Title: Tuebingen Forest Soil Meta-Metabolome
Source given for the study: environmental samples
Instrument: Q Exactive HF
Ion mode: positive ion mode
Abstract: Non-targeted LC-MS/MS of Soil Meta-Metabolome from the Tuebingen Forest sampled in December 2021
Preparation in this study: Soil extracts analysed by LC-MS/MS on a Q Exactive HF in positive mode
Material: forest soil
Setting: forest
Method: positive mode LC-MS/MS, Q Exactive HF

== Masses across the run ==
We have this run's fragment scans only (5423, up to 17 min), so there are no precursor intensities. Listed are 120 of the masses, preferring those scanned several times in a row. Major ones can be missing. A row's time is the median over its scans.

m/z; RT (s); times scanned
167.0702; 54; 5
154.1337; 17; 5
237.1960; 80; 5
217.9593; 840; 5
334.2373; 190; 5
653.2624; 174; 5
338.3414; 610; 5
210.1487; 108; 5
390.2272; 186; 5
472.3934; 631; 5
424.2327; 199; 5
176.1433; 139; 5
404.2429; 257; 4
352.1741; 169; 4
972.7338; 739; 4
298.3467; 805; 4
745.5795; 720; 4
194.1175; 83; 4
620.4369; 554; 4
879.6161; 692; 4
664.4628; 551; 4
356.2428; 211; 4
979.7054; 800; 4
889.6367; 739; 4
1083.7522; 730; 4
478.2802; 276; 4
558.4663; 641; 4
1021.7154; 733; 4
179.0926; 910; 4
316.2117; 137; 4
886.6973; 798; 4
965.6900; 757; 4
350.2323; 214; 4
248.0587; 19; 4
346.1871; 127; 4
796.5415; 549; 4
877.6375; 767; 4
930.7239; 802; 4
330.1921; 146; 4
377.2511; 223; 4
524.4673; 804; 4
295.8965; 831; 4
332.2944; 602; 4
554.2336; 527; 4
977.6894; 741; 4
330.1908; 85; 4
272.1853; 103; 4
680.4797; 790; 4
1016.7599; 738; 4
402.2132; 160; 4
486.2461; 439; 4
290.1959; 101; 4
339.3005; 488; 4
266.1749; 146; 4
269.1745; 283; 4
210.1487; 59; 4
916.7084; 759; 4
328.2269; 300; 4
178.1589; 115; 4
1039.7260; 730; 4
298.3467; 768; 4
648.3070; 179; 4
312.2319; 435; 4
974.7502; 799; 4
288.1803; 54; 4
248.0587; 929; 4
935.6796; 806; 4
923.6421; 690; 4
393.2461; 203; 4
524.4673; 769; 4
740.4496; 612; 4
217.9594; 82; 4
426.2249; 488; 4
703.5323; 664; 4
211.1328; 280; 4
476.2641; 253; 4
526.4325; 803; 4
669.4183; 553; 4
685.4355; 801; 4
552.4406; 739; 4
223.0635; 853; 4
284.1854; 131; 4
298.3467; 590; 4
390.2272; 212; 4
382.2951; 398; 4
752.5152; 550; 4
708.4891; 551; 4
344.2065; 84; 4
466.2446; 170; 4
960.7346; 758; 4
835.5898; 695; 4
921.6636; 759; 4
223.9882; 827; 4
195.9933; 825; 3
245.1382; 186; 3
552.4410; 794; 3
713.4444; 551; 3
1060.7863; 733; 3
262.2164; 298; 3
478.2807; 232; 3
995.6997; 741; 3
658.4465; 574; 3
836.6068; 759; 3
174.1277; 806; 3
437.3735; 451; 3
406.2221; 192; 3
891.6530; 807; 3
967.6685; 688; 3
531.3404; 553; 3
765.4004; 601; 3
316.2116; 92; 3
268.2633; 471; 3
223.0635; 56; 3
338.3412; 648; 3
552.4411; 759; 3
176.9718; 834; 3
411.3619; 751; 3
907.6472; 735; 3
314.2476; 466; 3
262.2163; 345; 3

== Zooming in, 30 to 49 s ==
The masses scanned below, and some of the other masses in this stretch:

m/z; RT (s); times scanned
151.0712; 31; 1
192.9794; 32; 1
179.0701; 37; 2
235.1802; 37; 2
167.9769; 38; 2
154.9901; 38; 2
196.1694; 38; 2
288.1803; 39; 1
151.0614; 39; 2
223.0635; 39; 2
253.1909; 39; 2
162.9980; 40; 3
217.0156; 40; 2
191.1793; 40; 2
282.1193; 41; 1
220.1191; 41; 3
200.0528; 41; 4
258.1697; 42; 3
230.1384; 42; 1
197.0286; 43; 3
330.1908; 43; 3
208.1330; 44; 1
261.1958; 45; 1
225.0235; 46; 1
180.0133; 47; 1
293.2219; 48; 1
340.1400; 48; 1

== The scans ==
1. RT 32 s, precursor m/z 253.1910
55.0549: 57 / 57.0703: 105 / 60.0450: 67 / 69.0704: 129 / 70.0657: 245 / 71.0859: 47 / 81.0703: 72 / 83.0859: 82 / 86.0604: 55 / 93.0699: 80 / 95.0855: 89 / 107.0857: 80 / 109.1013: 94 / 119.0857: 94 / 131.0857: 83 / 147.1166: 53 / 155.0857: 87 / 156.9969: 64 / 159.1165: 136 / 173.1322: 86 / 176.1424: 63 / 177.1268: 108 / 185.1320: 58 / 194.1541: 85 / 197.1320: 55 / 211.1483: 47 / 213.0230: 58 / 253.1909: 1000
Tentative composition C14H25N2O2+. Another ion of the same compound would help confirm this. Confidence 0.81.
Peak formulas, by exact mass:
  253.1909 = C14H25N2O2+ (precursor)
  194.1541 = C12H20NO+ (C2H5NO lost)
  177.1268 = C12H17O+ (C2H8N2O lost)
  119.0857 = C9H11+
  109.1013 = C8H13+
  107.0857 = C8H11+
  95.0855 = C7H11+
  93.0699 = C7H9+
  86.0604 = C4H8NO+
  83.0859 = C6H11+
  81.0703 = C6H9+
  71.0859 = C5H11+
  70.0657 = C4H8N+
  69.0704 = C5H9+
  60.0450 = C2H6NO+
  57.0703 = C4H9+
  55.0549 = C4H7+

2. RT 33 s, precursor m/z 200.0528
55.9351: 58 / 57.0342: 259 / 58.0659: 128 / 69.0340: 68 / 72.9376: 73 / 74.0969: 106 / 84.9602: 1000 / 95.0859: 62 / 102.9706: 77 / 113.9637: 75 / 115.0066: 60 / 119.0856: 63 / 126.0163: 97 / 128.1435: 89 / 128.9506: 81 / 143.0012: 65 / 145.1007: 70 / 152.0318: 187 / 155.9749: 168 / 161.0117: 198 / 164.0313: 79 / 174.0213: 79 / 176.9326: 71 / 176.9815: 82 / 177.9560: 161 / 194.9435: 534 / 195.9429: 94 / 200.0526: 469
By mass alone: 69.0340 C4H5O+.

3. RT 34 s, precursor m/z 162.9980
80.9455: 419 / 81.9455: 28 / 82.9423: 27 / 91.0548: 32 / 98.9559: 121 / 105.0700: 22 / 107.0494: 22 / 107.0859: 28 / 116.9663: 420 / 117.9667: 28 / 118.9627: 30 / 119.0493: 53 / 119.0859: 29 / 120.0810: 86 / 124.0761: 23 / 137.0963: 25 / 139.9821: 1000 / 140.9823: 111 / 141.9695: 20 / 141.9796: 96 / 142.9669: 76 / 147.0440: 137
Reads as inorganic or metal-containing ion. Confidence 0.80.

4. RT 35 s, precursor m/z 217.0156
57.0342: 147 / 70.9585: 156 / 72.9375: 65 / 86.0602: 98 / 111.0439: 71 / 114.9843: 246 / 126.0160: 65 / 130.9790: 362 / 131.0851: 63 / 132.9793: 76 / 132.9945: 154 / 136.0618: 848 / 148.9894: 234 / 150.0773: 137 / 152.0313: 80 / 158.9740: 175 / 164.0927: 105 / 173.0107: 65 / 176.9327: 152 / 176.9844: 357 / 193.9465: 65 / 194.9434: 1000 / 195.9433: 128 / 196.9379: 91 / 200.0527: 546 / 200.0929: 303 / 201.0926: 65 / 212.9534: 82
Likely iron adduct ion: FeC7H13O4+. Confidence 0.92.

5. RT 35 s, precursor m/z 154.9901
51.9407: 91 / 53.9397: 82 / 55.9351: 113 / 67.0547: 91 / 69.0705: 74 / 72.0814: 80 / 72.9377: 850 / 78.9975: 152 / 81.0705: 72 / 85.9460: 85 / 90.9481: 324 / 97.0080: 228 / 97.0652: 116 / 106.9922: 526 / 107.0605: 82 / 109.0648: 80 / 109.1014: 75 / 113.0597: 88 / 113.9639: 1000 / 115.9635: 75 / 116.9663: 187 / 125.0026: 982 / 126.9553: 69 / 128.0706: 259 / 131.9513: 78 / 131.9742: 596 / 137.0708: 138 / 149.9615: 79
Likely iron adduct ion: FeC4H7N2O+. Confidence 0.90.

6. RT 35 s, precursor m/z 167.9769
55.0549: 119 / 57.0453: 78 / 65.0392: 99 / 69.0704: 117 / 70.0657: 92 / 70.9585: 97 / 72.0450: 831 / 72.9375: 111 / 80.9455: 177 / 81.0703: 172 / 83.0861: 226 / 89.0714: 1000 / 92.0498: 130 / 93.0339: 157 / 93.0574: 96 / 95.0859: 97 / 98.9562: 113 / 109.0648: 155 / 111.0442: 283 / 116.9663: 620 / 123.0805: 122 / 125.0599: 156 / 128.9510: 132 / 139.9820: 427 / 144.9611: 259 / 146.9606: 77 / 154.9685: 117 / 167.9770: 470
Mass differences fit CO to 139.9820.

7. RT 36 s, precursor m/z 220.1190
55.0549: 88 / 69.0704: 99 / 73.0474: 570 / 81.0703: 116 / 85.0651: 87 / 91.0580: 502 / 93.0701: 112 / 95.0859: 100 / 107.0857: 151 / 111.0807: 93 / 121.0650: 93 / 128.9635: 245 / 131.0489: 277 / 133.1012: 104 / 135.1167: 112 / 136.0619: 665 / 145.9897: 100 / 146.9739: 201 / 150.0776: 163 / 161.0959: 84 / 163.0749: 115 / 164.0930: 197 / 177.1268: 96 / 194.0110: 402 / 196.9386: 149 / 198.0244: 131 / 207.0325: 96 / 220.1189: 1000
By mass alone: 164.0930 C7H10N5+, 161.0959 C11H13O+, 150.0776 C6H8N5+, 111.0807 C7H11O+, 85.0651 C5H9O+, 81.0703 C6H9+, 69.0704 C5H9+.

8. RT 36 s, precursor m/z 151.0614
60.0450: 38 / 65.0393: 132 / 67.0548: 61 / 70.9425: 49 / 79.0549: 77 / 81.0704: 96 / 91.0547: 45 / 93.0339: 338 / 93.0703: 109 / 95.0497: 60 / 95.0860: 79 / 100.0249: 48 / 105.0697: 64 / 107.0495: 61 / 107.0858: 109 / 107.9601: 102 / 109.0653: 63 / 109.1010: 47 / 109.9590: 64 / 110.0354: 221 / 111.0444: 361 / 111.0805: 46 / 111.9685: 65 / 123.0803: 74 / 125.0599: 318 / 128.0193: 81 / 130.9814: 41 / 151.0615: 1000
Tentative composition C6H7N4O+.

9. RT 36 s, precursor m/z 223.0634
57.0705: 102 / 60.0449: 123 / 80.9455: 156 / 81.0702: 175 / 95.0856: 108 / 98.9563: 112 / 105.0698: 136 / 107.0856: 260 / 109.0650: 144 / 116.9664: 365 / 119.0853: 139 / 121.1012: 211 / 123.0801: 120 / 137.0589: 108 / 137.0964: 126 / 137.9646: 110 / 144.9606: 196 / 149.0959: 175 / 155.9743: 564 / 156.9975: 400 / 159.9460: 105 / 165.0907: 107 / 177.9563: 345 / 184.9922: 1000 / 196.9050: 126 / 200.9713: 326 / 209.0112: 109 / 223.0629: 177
By mass alone: 119.0853 C9H11+, 109.0650 C7H9O+, 107.0856 C8H11+, 105.0698 C8H9+, 95.0856 C7H11+, 81.0702 C6H9+.

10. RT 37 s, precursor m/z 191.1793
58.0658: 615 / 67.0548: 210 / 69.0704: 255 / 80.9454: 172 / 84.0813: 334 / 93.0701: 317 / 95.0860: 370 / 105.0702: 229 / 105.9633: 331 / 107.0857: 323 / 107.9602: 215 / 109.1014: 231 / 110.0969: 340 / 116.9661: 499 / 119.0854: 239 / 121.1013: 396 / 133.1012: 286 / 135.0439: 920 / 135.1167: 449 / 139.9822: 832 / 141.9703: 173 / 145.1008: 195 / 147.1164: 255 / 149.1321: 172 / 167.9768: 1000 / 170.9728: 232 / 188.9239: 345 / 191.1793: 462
Mass differences fit C3H6 to 149.1321. By mass alone: 119.0854 C9H11+, 109.1014 C8H13+, 107.0857 C8H11+, 105.0702 C8H9+, 95.0860 C7H11+, 93.0701 C7H9+, 69.0704 C5H9+.

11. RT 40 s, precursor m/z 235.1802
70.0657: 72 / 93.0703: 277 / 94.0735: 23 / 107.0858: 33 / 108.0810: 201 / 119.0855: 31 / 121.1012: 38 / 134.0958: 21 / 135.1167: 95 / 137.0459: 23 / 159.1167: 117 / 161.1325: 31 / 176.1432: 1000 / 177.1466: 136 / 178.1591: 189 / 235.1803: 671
Tentative composition C14H23N2O+. Confidence 0.82.
Peak formulas, by exact mass:
  235.1803 = C14H23N2O+ (precursor)
  178.1591 = C12H20N+ (C2H3NO lost)
  176.1432 = C12H18N+ (C2H5NO lost)
  108.0810 = C7H10N+
  93.0703 = C7H9+
  70.0657 = C4H8N+

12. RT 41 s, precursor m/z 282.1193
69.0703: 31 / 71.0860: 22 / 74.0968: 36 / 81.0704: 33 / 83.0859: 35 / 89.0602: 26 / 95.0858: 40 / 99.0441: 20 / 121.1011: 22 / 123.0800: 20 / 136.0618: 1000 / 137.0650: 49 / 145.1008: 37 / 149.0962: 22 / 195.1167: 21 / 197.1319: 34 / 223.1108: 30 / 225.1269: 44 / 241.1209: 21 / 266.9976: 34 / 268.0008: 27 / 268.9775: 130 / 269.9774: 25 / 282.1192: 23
Likely formula C11H15N5O4 ([M+H]+, ion C11H16N5O4+). Confidence 0.81.
Peak formulas, by exact mass:
  282.1192 = C11H16N5O4+ (precursor)
  95.0858 = C7H11+

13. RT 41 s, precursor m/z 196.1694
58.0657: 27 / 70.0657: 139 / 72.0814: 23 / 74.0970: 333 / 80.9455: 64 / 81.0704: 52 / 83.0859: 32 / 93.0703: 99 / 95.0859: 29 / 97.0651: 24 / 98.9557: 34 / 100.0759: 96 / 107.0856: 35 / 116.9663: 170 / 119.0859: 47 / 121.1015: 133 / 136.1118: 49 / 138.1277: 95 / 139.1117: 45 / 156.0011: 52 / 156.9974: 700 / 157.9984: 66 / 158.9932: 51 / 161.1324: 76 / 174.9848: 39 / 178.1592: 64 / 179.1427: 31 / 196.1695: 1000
Composition C12H22NO+; not identified further. A better scan would help confirm this. Confidence 0.95.
Peak formulas, by exact mass:
  196.1695 = C12H22NO+ (precursor)
  179.1427 = C12H19O+ (NH3 lost)
  178.1592 = C12H20N+ (H2O lost)
  161.1324 = C12H17+ (H2O + NH3 lost)
  139.1117 = C9H15O+ (C3H7N lost)
  138.1277 = C9H16N+ (C3H6O lost)
  136.1118 = C9H14N+ (C3H8O lost)
  119.0859 = C9H11+
  107.0856 = C8H11+ (C4H11NO lost)
  100.0759 = C5H10NO+ (C7H12 lost)
  95.0859 = C7H11+
  93.0703 = C7H9+
  83.0859 = C6H11+
  81.0704 = C6H9+
  74.0970 = C4H12N+
  70.0657 = C4H8N+

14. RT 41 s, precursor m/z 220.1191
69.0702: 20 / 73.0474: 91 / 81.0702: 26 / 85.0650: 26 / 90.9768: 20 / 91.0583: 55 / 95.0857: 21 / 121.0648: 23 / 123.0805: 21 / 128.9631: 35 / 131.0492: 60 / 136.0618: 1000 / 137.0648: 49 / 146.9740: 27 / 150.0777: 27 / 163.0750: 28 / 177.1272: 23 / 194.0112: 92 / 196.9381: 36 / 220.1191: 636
Tentative composition C10H14N5O+. The call may need more than this one scan. Confidence 0.76.
Possible structures for C10H13N5O [M+H]+ (probability):
  Zeatin, CC(=CCNc1nc[nH]c2ncnc1-2)CO: 0.48
  3-ethyl-1-(7H-purin-6-yl)azetidin-3-ol, CCC1(O)CN(c2ncnc3nc[nH]c23)C1: 0.09
  not listed: 0.43

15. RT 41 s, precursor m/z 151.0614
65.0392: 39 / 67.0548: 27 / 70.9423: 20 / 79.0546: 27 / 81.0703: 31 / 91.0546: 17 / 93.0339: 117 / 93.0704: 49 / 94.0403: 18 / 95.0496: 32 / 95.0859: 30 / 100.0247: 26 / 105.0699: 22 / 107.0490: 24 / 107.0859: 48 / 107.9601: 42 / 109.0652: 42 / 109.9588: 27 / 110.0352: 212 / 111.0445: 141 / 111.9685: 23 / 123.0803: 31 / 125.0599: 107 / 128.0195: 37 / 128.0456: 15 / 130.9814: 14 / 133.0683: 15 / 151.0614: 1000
Tentative composition C6H7N4O+.

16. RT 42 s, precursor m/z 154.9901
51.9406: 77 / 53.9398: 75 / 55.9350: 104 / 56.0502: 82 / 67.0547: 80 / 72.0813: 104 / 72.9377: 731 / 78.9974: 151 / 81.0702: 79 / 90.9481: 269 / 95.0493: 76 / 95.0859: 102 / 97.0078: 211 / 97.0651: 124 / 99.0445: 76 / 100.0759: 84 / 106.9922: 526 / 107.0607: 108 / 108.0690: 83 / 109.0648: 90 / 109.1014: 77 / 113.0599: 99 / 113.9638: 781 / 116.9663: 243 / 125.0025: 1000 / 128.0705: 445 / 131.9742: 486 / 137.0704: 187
Likely iron adduct ion: FeC4H7N2O+. Confidence 0.90.

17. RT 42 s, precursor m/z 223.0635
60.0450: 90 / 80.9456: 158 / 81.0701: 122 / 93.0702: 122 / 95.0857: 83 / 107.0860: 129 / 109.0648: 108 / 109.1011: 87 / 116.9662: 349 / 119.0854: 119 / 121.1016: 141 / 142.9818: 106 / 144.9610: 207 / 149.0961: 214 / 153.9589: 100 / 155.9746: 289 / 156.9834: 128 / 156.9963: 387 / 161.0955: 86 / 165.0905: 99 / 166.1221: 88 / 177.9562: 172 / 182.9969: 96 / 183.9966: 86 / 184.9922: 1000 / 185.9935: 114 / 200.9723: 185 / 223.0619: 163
By mass alone: 119.0854 C9H11+, 109.0648 C7H9O+, 107.0860 C8H11+, 95.0857 C7H11+, 93.0702 C7H9+, 81.0701 C6H9+.

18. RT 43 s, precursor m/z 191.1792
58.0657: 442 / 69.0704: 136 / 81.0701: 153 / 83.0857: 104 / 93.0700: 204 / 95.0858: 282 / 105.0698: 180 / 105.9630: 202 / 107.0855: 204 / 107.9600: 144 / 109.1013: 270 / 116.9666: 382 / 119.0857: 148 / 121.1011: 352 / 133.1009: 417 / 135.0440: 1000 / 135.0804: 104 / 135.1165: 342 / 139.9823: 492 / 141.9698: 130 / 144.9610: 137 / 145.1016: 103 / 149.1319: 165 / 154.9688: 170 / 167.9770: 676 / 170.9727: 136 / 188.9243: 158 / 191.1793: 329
Tentative composition C14H23+. Much of the strong signal is not assigned to this ion.

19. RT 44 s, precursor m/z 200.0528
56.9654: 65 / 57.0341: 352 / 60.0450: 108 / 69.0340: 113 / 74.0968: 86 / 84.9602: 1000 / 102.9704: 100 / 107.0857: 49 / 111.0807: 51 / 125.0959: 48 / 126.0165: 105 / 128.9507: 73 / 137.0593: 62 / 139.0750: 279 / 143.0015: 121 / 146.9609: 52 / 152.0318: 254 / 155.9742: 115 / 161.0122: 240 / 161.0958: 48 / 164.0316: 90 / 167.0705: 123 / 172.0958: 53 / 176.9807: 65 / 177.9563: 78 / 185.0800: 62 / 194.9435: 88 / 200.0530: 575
By mass alone: 69.0340 C4H5O+.

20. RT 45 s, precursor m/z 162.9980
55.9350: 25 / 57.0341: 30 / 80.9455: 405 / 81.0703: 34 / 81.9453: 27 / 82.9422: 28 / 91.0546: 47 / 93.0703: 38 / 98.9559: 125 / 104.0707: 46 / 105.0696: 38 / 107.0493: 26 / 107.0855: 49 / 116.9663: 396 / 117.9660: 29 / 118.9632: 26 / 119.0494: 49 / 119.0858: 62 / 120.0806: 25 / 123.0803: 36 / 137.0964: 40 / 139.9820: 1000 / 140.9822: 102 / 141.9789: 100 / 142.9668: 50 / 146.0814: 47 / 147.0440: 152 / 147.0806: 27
Reads as inorganic or metal-containing ion. Confidence 0.80.

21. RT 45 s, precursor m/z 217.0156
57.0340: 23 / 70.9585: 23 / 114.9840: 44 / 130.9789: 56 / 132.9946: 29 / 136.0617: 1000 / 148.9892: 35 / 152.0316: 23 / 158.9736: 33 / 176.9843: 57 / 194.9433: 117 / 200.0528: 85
Likely iron adduct ion: FeC7H13O4+. A better scan would help confirm this. Confidence 0.90.

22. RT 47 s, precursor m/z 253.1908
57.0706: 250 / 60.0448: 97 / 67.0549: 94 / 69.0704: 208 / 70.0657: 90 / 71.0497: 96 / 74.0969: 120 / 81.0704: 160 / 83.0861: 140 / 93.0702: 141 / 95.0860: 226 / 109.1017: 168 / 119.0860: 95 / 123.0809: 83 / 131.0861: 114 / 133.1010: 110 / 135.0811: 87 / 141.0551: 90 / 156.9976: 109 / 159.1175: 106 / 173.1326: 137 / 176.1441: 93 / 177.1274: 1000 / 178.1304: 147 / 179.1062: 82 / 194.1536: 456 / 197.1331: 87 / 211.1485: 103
Tentative composition C14H25N2O2+. Another ion of the same compound would help confirm this. Confidence 0.81.
Peak formulas, by exact mass:
  194.1536 = C12H20NO+ (C2H5NO lost)
  179.1062 = C11H15O2+ (C3H10N2 lost)
  177.1274 = C12H17O+ (C2H8N2O lost)
  176.1441 = C12H18N+ (C2H7NO2 lost)
  135.0811 = C9H11O+
  123.0809 = C8H11O+
  119.0860 = C9H11+
  109.1017 = C8H13+
  95.0860 = C7H11+
  93.0702 = C7H9+
  83.0861 = C6H11+
  81.0704 = C6H9+
  74.0969 = C4H12N+
  71.0497 = C4H7O+
  70.0657 = C4H8N+
  69.0704 = C5H9+
  67.0549 = C5H7+
  60.0448 = C2H6NO+
  57.0706 = C4H9+

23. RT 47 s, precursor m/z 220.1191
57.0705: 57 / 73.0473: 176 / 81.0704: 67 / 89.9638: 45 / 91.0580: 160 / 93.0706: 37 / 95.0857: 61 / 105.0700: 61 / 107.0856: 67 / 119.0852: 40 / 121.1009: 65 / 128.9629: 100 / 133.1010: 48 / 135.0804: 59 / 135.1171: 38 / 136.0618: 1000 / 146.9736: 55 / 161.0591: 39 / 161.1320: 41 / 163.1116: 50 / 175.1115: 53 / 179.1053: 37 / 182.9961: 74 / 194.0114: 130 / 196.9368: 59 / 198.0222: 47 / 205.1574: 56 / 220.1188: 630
By mass alone: 95.0857 C7H11+, 81.0704 C6H9+.

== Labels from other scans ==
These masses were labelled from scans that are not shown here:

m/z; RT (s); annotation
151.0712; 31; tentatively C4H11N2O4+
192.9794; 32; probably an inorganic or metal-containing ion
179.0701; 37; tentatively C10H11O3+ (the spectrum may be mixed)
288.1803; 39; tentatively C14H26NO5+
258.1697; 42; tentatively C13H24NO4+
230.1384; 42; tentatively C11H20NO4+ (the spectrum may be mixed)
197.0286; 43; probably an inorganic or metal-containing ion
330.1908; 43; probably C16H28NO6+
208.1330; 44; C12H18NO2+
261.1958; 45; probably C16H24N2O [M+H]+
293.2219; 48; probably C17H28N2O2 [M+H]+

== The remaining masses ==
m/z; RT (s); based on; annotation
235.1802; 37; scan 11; tentatively C14H23N2O+
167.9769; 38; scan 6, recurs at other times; unlabelled (perhaps background, or a peak's tail)
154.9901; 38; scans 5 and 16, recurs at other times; probably an iron adduct ion (perhaps background, or a peak's tail)
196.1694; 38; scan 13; probably C12H22NO+
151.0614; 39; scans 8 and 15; tentatively C6H7N4O+
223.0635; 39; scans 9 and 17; unlabelled
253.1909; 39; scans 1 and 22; tentatively C14H25N2O2+
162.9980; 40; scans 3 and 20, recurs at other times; probably an inorganic or metal-containing ion (perhaps background, or a peak's tail)
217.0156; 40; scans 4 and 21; probably an iron adduct ion
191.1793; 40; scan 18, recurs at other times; tentatively C14H23+ (the spectrum may be mixed) (perhaps background, or a peak's tail)
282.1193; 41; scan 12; probably C11H15N5O4 [M+H]+
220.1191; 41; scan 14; tentatively C10H14N5O+
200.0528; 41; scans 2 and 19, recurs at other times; unlabelled (perhaps background, or a peak's tail)
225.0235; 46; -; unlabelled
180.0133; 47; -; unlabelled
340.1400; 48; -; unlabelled